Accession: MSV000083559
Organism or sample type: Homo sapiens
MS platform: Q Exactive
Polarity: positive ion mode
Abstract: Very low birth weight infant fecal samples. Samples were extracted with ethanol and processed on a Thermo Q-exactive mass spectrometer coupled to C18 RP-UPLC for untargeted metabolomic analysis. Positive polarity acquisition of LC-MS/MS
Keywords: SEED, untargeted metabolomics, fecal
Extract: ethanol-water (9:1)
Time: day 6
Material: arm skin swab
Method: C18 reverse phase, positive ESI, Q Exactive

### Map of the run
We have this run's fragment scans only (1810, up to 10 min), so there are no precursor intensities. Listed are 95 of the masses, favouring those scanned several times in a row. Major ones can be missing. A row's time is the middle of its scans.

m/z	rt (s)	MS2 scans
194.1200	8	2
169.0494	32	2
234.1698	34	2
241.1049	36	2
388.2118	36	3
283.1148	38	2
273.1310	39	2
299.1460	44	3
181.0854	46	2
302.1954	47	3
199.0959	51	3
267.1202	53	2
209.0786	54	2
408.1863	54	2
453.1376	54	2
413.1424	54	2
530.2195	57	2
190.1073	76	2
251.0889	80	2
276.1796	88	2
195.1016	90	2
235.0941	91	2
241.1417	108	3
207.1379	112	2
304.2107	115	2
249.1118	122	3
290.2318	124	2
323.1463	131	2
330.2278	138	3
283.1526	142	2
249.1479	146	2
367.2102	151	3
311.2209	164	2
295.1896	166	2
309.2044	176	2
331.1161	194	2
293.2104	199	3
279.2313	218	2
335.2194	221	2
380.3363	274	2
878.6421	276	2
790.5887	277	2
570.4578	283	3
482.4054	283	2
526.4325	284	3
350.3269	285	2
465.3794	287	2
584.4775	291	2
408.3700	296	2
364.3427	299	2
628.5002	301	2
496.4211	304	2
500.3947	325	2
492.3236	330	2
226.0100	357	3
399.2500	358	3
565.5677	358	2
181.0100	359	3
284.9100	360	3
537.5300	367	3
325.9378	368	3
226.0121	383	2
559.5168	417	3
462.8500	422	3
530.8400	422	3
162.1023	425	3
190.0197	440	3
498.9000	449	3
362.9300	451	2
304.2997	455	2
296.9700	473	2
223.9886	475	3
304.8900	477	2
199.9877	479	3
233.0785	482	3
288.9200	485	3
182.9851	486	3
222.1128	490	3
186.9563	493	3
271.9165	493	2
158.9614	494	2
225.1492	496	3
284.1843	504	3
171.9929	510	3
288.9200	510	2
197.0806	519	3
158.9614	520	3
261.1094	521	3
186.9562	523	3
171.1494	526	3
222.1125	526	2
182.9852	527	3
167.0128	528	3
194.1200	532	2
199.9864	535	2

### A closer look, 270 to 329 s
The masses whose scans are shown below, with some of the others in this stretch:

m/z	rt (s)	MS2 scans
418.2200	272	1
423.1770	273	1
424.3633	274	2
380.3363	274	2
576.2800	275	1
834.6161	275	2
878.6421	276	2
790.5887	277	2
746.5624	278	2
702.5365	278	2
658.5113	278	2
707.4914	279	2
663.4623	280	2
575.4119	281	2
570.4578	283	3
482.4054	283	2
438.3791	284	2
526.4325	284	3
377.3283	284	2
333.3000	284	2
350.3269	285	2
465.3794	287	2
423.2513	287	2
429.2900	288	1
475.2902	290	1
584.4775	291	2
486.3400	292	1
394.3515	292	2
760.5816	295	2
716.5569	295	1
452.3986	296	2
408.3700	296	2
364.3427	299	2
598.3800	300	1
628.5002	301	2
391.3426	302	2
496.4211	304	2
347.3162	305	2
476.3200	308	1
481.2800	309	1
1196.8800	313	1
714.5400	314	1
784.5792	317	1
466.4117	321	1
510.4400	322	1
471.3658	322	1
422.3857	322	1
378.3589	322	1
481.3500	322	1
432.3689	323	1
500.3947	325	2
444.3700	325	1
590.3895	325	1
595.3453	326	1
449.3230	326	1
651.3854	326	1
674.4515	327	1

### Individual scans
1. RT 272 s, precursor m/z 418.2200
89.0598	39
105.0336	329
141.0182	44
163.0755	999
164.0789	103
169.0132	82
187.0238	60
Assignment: C23H32NO6+; most likely C23H28O6 as [M+NH4]+. No structure assigned. Likely class: Benzene and substituted derivatives.
Possible structures for C23H28O6 [M+NH4]+ (probability):
- 2-[2-(2-benzoyloxypropoxy)propoxy]propyl benzoate, CC(COC(=O)c1ccccc1)OCC(C)OCC(C)OC(=O)c1ccccc1, p=0.49
- 3-[3-(3-benzoyloxypropoxy)propoxy]propyl benzoate, O=C(OCCCOCCCOCCCOC(=O)c1ccccc1)c1ccccc1, p=0.06
- CC(COC(=O)c1ccccc1)OCC(C)OC(C)COC(=O)c1ccccc1 (in silico), p=0.03
- other, p=0.42
Assigned peaks:
- 105.0336 C7H5O+
- 141.0182 C6H5O4+
- 163.0755 C10H11O2+
- 169.0132 C7H5O5+
- 187.0238 C7H7O6+

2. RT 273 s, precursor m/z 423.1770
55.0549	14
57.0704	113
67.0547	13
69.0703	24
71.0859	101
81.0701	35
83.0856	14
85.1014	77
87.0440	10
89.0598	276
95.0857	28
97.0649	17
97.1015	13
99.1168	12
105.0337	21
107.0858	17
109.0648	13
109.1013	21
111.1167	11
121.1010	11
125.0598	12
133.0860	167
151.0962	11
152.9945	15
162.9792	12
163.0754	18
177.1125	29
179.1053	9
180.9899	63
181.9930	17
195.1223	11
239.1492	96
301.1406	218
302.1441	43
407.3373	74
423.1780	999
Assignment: Appears at about the same time as scan 1, and together they fit one molecule, C23H28O6, as [M+NH4]+ there and [M+Na]+ here. That would make the ion C23H28NaO6+.
Assigned peaks:
- 55.0549 C4H7+
- 57.0704 C4H9+
- 67.0547 C5H7+
- 69.0703 C5H9+
- 71.0859 C5H11+
- 81.0701 C6H9+
- 83.0856 C6H11+
- 85.1014 C6H13+
- 95.0857 C7H11+
- 97.0649 C6H9O+
- 97.1015 C7H13+
- 99.1168 C7H15+
- 105.0337 C7H5O+
- 107.0858 C8H11+
- 109.0648 C7H9O+
- 109.1013 C8H13+
- 111.1167 C8H15+
- 121.1010 C9H13+
- 125.0598 C7H9O2+
- 151.0962 C6H15O4+
- 163.0754 C10H11O2+
- 301.1406 C16H22NaO4+ loss of C7H6O2
- 423.1780 precursor

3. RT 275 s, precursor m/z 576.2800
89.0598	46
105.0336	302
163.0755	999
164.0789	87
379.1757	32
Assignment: C30H42NO10+; most likely C30H38O10 as [M+NH4]+. No structure assigned. This scan alone may not settle the call.
Assigned peaks:
- 89.0598 C4H9O2+
- 105.0336 C7H5O+
- 163.0755 C10H11O2+

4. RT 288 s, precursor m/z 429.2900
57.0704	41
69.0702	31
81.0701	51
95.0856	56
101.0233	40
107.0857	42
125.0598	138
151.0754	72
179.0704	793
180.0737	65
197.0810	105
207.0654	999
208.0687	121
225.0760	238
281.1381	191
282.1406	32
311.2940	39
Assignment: Fragments with one fitting formula: 95.0856 C7H11+, 81.0701 C6H9+.

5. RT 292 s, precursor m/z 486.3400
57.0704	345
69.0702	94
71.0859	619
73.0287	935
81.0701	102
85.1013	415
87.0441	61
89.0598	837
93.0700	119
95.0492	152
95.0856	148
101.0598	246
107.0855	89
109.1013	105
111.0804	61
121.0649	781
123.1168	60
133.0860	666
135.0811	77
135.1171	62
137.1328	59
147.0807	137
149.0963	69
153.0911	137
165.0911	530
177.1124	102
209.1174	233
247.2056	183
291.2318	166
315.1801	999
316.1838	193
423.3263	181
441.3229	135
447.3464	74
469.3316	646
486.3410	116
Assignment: C26H48NO7+; most likely C26H44O7 as [M+NH4]+. No structure assigned.
Assigned peaks:
- 57.0704 C4H9+
- 69.0702 C5H9+
- 71.0859 C5H11+
- 73.0287 C3H5O2+
- 81.0701 C6H9+
- 85.1013 C6H13+
- 87.0441 C4H7O2+
- 93.0700 C7H9+
- 95.0492 C6H7O+
- 95.0856 C7H11+
- 101.0598 C5H9O2+
- 107.0855 C8H11+
- 109.1013 C8H13+
- 111.0804 C7H11O+
- 121.0649 C8H9O+
- 123.1168 C9H15+
- 135.0811 C9H11O+
- 135.1171 C10H15+
- 137.1328 C10H17+
- 147.0807 C10H11O+
- 149.0963 C10H13O+
- 153.0911 C9H13O2+
- 165.0911 C10H13O2+
- 209.1174 C12H17O3+
- 247.2056 C17H27O+
- 291.2318 C19H31O2+ loss of C7H17NO5
- 315.1801 C16H27O6+ loss of C10H21NO
- 441.3229 C25H45O6+ loss of CH3NO
- 486.3410 precursor

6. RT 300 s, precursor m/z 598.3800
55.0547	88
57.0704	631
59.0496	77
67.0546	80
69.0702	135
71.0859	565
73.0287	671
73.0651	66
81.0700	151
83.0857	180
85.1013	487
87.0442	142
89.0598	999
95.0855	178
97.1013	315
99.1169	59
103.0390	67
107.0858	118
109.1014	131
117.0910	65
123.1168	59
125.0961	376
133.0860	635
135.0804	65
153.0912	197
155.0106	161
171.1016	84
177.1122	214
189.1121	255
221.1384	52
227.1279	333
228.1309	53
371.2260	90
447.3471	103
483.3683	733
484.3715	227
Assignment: Fragments with one fitting formula: 123.1168 C9H15+, 109.1014 C8H13+, 107.0858 C8H11+, 103.0390 C4H7O3+, 99.1169 C7H15+, 97.1013 C7H13+, 95.0855 C7H11+, 89.0598 C4H9O2+, 87.0442 C4H7O2+, 85.1013 C6H13+, 83.0857 C6H11+, 81.0700 C6H9+, 73.0651 C4H9O+, 73.0287 C3H5O2+, 71.0859 C5H11+, 69.0702 C5H9+, 67.0546 C5H7+, 59.0496 C3H7O+, 57.0704 C4H9+, 55.0547 C4H7+. Commonly read as 89.0598 (polyethylene glycol unit), though other structures fit.

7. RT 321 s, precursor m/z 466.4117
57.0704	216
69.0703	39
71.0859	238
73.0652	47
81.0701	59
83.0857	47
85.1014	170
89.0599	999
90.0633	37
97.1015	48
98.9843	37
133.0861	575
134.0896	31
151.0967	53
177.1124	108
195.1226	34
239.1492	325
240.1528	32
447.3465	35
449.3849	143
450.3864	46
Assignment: [M+NH4]+ of C25H52O6; a weak lead is CCCCCCCCCCCCCCCOCCOCCOCCOCCOCCO or something close to it. Likely class: Organooxygen compounds.
Assigned peaks:
- 57.0704 C4H9+
- 71.0859 C5H11+
- 73.0652 C4H9O+
- 81.0701 C6H9+
- 83.0857 C6H11+
- 85.1014 C6H13+
- 97.1015 C7H13+
- 151.0967 C6H15O4+
- 239.1492 C10H23O6+
- 449.3849 C25H53O6+ loss of NH3

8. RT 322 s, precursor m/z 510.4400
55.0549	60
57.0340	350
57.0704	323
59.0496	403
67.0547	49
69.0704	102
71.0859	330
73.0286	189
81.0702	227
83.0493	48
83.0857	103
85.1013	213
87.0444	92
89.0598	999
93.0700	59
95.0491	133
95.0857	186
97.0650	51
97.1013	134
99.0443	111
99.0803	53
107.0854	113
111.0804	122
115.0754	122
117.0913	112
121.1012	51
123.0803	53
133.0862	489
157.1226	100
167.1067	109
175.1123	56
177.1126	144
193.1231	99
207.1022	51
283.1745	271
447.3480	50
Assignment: [M+NH4]+ of C27H56O7; a weak lead is CCCCCCCCCCCCCCCOCCOCCOCCOCCOCCOCCO or something close to it.
Possible structures for C27H56O7 [M+NH4]+ (probability):
- CCCCCCCCCCCCCCCOCCOCCOCCOCCOCCOCCO, p=0.33
- other, p=0.67
Assigned peaks:
- 55.0549 C4H7+
- 57.0340 C3H5O+
- 57.0704 C4H9+
- 59.0496 C3H7O+
- 67.0547 C5H7+
- 69.0704 C5H9+
- 71.0859 C5H11+
- 73.0286 C3H5O2+
- 81.0702 C6H9+
- 83.0493 C5H7O+
- 83.0857 C6H11+
- 85.1013 C6H13+
- 87.0444 C4H7O2+
- 93.0700 C7H9+
- 95.0491 C6H7O+
- 95.0857 C7H11+
- 97.0650 C6H9O+
- 97.1013 C7H13+
- 99.0443 C5H7O2+
- 99.0803 C6H11O+
- 107.0854 C8H11+
- 111.0804 C7H11O+
- 115.0754 C6H11O2+
- 117.0913 C6H13O2+
- 121.1012 C9H13+
- 123.0803 C8H11O+
- 157.1226 C9H17O2+
- 167.1067 C10H15O2+
- 175.1123 C12H15O+
- 193.1231 C12H17O2+
- 283.1745 C12H27O7+

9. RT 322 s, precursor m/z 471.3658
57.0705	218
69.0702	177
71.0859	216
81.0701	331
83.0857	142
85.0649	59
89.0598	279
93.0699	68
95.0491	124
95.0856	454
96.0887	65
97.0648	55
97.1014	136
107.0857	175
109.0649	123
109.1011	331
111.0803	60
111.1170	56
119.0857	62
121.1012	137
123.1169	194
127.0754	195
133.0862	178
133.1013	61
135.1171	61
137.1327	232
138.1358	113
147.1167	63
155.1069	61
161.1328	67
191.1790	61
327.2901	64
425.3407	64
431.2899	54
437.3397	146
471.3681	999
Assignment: Elutes with scan 7, and together they fit one molecule, C25H52O6, as [M+NH4]+ there and [M+Na]+ here. Going by this scan only: Ion formula probably C27H51O6+. This ion alone may not settle the call.
Assigned peaks:
- 57.0705 C4H9+
- 69.0702 C5H9+
- 71.0859 C5H11+
- 81.0701 C6H9+
- 83.0857 C6H11+
- 85.0649 C5H9O+
- 93.0699 C7H9+
- 95.0491 C6H7O+
- 95.0856 C7H11+
- 97.0648 C6H9O+
- 97.1014 C7H13+
- 107.0857 C8H11+
- 109.0649 C7H9O+
- 109.1011 C8H13+
- 111.0803 C7H11O+
- 111.1170 C8H15+
- 119.0857 C9H11+
- 121.1012 C9H13+
- 123.1169 C9H15+
- 127.0754 C7H11O2+
- 133.1013 C10H13+
- 135.1171 C10H15+
- 137.1327 C10H17+
- 147.1167 C11H15+
- 155.1069 C9H15O2+
- 161.1328 C12H17+
- 191.1790 C14H23+
- 327.2901 C20H39O3+ loss of C7H12O3
- 471.3681 precursor

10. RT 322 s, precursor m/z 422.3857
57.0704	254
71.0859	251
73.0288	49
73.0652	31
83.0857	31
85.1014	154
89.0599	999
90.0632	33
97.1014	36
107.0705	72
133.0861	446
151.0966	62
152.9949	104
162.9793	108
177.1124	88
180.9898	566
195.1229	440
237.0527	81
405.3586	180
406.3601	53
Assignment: C23H52NO5+; most likely C23H48O5 as [M+NH4]+. No structure assigned.
Possible structures for C23H48O5 [M+NH4]+ (probability):
- 2-[2-[2-(2-pentadecoxyethoxy)ethoxy]ethoxy]ethanol, CCCCCCCCCCCCCCCOCCOCCOCCOCCO, p=0.42
- other, p=0.58
Assigned peaks:
- 57.0704 C4H9+
- 71.0859 C5H11+
- 73.0288 C3H5O2+
- 85.1014 C6H13+
- 107.0705 C4H11O3+
- 151.0966 C6H15O4+
- 195.1229 C8H19O5+
- 405.3586 C23H49O5+ loss of NH3

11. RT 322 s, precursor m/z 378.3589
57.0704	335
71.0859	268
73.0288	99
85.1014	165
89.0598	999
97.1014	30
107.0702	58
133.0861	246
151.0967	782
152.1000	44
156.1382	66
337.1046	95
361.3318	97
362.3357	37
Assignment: [M+NH4]+ of C21H44O4; a weak lead is 2-[2-(2-pentadecoxyethoxy)ethoxy]ethanol, CCCCCCCCCCCCCCCOCCOCCOCCO or something close to it. Likely class: Organooxygen compounds.
Assigned peaks:
- 57.0704 C4H9+
- 71.0859 C5H11+
- 73.0288 C3H5O2+
- 85.1014 C6H13+
- 107.0702 C4H11O3+
- 151.0967 C6H15O4+
- 156.1382 C9H18NO+
- 361.3318 C21H45O4+ loss of NH3

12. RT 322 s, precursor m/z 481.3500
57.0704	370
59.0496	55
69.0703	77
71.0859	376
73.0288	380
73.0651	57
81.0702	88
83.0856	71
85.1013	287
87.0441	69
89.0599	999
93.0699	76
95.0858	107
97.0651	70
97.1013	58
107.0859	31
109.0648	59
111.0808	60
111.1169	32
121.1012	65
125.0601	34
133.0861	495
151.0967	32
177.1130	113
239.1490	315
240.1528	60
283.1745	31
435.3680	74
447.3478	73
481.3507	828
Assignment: C26H50NaO6+; most likely C26H50O6 as [M+Na]+. No structure assigned. This ion alone may not settle the call.
Assigned peaks:
- 57.0704 C4H9+
- 59.0496 C3H7O+
- 69.0703 C5H9+
- 71.0859 C5H11+
- 73.0288 C3H5O2+
- 73.0651 C4H9O+
- 81.0702 C6H9+
- 83.0856 C6H11+
- 85.1013 C6H13+
- 87.0441 C4H7O2+
- 93.0699 C7H9+
- 95.0858 C7H11+
- 97.0651 C6H9O+
- 97.1013 C7H13+
- 109.0648 C7H9O+
- 111.0808 C7H11O+
- 121.1012 C9H13+
- 239.1490 C10H23O6+
- 481.3507 precursor

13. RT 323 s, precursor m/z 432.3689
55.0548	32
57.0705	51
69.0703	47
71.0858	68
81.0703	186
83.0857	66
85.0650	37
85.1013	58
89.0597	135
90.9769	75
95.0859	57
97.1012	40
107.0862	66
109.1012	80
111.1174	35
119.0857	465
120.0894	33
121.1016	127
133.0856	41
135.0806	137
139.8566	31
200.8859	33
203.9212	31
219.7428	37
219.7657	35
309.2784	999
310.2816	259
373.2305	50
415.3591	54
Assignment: C24H50NO5+; most likely C24H46O5 as [M+NH4]+. No structure assigned. Some main peaks are unassigned, so the spectrum may be mixed.

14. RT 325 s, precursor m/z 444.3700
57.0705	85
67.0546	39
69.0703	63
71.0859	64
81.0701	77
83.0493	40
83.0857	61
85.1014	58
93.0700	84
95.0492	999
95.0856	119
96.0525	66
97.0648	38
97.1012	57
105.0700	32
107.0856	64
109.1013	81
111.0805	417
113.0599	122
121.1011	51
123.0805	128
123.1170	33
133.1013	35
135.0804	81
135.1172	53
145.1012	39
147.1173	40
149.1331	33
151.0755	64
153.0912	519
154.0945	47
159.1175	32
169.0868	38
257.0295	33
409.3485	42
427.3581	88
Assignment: Ion formula probably C25H50NO5+.
Assigned peaks:
- 57.0705 C4H9+
- 69.0703 C5H9+
- 71.0859 C5H11+
- 81.0701 C6H9+
- 83.0493 C5H7O+
- 83.0857 C6H11+
- 85.1014 C6H13+
- 93.0700 C7H9+
- 95.0492 C6H7O+
- 95.0856 C7H11+
- 97.1012 C7H13+
- 107.0856 C8H11+
- 109.1013 C8H13+
- 111.0805 C7H11O+
- 113.0599 C6H9O2+
- 121.1011 C9H13+
- 123.0805 C8H11O+
- 135.0804 C9H11O+
- 135.1172 C10H15+
- 147.1173 C11H15+
- 151.0755 C9H11O2+
- 153.0912 C9H13O2+

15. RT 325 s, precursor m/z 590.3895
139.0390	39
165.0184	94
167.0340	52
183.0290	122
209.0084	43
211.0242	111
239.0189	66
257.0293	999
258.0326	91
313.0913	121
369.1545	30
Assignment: Ion formula probably C30H56NO10+.
Assigned peaks:
- 165.0184 C8H5O4+
- 167.0340 C8H7O4+
- 183.0290 C8H7O5+
- 209.0084 C9H5O6+
- 211.0242 C9H7O6+
- 239.0189 C10H7O7+
- 257.0293 C10H9O8+
- 313.0913 C14H17O8+

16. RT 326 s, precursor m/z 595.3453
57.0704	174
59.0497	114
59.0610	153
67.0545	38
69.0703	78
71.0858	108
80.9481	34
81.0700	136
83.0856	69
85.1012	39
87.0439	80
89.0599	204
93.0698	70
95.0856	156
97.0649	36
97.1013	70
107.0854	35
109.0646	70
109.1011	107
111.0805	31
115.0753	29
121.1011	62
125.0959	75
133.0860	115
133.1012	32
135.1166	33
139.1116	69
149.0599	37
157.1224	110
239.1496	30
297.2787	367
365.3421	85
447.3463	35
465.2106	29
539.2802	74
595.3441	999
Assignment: Tentative formulas, best first: C30H52NaO10+ 0.13. Fragments with one fitting formula: 135.1166 C10H15+, 133.1012 C10H13+, 121.1011 C9H13+, 109.1011 C8H13+, 107.0854 C8H11+, 97.1013 C7H13+, 95.0856 C7H11+, 93.0698 C7H9+, 89.0599 C4H9O2+, 87.0439 C4H7O2+, 85.1012 C6H13+, 83.0856 C6H11+, 81.0700 C6H9+, 71.0858 C5H11+, 69.0703 C5H9+, 67.0545 C5H7+, 59.0610 C2H7N2+, 59.0497 C3H7O+, 57.0704 C4H9+. Commonly read as 89.0599 (polyethylene glycol unit), though other structures fit.

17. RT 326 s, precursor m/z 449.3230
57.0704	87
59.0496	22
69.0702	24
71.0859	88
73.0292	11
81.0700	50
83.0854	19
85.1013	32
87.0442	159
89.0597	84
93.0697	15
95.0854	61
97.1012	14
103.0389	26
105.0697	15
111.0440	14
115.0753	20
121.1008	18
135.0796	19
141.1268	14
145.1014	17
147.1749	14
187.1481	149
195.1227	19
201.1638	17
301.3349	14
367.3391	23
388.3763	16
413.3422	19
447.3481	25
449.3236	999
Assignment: Appears at about the same time as scan 10, and the two masses fit one molecule, C23H48O5, as [M+NH4]+ there and [M+2Na-H]+ here. Without that clue: Ion formula probably C25H46NaO5+. This scan alone may not settle the call.
Assigned peaks:
- 57.0704 C4H9+
- 59.0496 C3H7O+
- 69.0702 C5H9+
- 71.0859 C5H11+
- 73.0292 C3H5O2+
- 81.0700 C6H9+
- 83.0854 C6H11+
- 85.1013 C6H13+
- 87.0442 C4H7O2+
- 93.0697 C7H9+
- 95.0854 C7H11+
- 97.1012 C7H13+
- 103.0389 C4H7O3+
- 105.0697 C8H9+
- 111.0440 C6H7O2+
- 115.0753 C6H11O2+
- 121.1008 C9H13+
- 135.0796 C9H11O+
- 141.1268 C9H17O+
- 145.1014 C11H13+
- 187.1481 C14H19+
- 195.1227 C8H19O5+
- 201.1638 C15H21+
- 449.3236 precursor

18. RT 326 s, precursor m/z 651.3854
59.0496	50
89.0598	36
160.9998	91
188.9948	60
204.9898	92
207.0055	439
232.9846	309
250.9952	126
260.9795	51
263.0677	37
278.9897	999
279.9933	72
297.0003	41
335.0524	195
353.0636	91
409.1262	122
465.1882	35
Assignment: Tentative formulas, best first: C32H60O11P+ 0.12; C37H56NaO8+ 0.09. Fragments with one fitting formula: 59.0496 C3H7O+.

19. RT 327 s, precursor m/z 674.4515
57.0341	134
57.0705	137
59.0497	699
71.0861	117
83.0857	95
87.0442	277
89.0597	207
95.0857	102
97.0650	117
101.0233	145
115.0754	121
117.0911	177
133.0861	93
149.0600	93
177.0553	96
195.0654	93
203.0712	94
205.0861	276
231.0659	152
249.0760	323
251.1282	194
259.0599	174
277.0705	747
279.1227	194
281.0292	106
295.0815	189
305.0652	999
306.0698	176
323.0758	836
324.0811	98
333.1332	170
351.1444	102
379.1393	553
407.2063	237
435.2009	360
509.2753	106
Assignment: Fragments with one fitting formula: 101.0233 C4H5O3+, 95.0857 C7H11+, 89.0597 C4H9O2+, 87.0442 C4H7O2+, 83.0857 C6H11+, 71.0861 C5H11+, 59.0497 C3H7O+, 57.0705 C4H9+, 57.0341 C3H5O+. Commonly read as 89.0597 (polyethylene glycol unit), though other structures fit.

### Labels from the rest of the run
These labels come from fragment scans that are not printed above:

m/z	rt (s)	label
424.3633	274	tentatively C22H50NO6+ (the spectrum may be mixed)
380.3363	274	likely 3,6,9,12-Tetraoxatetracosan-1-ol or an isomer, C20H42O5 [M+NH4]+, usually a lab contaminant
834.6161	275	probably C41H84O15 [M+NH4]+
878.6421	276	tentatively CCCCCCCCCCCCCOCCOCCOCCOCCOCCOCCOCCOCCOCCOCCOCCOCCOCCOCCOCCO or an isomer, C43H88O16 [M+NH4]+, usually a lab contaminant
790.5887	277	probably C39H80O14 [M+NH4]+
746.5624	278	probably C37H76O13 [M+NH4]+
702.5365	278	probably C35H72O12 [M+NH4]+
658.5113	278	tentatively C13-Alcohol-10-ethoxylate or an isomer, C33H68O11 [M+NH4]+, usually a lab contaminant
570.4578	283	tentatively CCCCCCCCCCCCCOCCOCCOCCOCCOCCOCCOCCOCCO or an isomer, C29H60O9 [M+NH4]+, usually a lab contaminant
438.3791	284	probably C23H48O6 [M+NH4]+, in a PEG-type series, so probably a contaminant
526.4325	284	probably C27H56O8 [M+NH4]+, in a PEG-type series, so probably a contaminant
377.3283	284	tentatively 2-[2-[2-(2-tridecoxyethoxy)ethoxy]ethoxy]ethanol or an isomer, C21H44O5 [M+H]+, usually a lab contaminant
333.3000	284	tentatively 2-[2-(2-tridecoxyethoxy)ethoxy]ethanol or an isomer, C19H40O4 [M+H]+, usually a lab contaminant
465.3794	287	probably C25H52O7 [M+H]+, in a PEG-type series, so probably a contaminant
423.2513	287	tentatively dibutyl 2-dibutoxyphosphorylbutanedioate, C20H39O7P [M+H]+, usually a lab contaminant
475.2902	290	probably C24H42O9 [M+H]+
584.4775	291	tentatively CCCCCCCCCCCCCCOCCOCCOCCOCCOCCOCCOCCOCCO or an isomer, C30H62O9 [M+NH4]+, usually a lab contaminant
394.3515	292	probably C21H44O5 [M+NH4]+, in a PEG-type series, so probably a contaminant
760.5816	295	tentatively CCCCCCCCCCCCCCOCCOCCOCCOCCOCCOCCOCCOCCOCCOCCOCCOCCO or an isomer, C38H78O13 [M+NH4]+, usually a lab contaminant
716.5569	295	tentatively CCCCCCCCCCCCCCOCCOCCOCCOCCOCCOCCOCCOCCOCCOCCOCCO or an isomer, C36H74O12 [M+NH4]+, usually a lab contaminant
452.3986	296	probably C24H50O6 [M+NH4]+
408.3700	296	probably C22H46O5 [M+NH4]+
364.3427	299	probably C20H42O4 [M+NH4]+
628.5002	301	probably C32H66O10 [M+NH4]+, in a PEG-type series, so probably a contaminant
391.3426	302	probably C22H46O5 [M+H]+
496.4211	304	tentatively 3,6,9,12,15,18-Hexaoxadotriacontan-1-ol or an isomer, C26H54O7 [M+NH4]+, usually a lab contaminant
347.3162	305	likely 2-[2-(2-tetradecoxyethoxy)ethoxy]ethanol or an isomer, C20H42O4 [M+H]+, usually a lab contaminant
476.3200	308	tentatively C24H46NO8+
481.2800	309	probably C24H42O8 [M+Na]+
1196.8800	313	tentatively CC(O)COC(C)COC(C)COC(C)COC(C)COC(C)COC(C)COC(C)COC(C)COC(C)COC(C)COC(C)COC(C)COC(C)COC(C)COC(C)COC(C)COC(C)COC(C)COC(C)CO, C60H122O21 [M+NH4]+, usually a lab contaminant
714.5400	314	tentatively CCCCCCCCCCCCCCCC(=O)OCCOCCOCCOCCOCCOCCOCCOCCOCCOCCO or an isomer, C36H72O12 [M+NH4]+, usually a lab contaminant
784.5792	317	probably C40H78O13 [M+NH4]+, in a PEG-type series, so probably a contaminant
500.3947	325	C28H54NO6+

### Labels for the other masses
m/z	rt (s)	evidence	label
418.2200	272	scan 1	probably C23H28O6 [M+NH4]+
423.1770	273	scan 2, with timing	probably [M+Na]+ of the molecule that gives 418.2200 (C23H28O6)
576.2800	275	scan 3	probably C30H38O10 [M+NH4]+
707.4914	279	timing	probably [M+Na]+ of the molecule that gives 702.5365 (C35H72O12)
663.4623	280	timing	probably [M+Na]+ of the molecule that gives 658.5113 (tentatively C13-Alcohol-10-ethoxylate or an isomer), usually a lab contaminant
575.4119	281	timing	probably [M+Na]+ of the molecule that gives 570.4578 (tentatively CCCCCCCCCCCCCOCCOCCOCCOCCOCCOCCOCCOCCO or an isomer), usually a lab contaminant
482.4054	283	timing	probably [M+NH4]+ of the molecule that gives 465.3794 (C25H52O7), in a PEG-type series, so probably a contaminant
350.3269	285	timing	probably [M+NH4]+ of the molecule that gives 333.3000 (tentatively 2-[2-(2-tridecoxyethoxy)ethoxy]ethanol or an isomer), usually a lab contaminant
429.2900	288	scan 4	unlabelled
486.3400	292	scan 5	probably C26H44O7 [M+NH4]+
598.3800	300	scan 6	unlabelled
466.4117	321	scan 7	tentatively CCCCCCCCCCCCCCCOCCOCCOCCOCCOCCO or an isomer, C25H52O6 [M+NH4]+, usually a lab contaminant
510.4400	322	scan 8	tentatively CCCCCCCCCCCCCCCOCCOCCOCCOCCOCCOCCO or an isomer, C27H56O7 [M+NH4]+, usually a lab contaminant
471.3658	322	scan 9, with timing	tentatively C27H51O6+, though it may just be [M+Na]+ of the molecule that gives 466.4117 (tentatively CCCCCCCCCCCCCCCOCCOCCOCCOCCOCCO or an isomer), usually a lab contaminant
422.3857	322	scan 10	probably C23H48O5 [M+NH4]+, in a PEG-type series, so probably a contaminant
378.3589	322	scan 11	tentatively 2-[2-(2-pentadecoxyethoxy)ethoxy]ethanol or an isomer, C21H44O4 [M+NH4]+, usually a lab contaminant
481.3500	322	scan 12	probably C26H50O6 [M+Na]+
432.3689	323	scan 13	probably C24H46O5 [M+NH4]+ (the spectrum may be mixed)
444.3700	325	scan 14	tentatively C25H50NO5+
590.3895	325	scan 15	tentatively C30H56NO10+
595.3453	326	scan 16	unlabelled
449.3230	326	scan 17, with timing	tentatively C25H46NaO5+, though it may just be [M+2Na-H]+ of the molecule that gives 422.3857 (C23H48O5)
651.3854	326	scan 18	unlabelled
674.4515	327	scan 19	unlabelled

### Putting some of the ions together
- At 272 s, 2 masses probably come from one molecule, C23H28O6: 418.2200 [M+NH4]+ and 423.1770 [M+Na]+.
- At 278 s, 2 masses probably come from one molecule, C35H72O12: 702.5365 [M+NH4]+ and 707.4914 [M+Na]+.
- At 278 s, 2 masses probably come from one molecule, tentatively C13-Alcohol-10-ethoxylate or an isomer (C33H68O11), usually a lab contaminant: 658.5113 [M+NH4]+ and 663.4623 [M+Na]+.
- At 283 s, 2 masses probably come from one molecule, tentatively CCCCCCCCCCCCCOCCOCCOCCOCCOCCOCCOCCOCCO or an isomer (C29H60O9), usually a lab contaminant: 570.4578 [M+NH4]+ and 575.4119 [M+Na]+.
- At 284 s, 2 masses probably come from one molecule, tentatively 2-[2-(2-tridecoxyethoxy)ethoxy]ethanol or an isomer (C19H40O4), usually a lab contaminant: 333.3000 [M+H]+ and 350.3269 [M+NH4]+.
- At 287 s, 2 masses probably come from one molecule, C25H52O7, in a PEG-type series, so probably a contaminant: 465.3794 [M+H]+ and 482.4054 [M+NH4]+.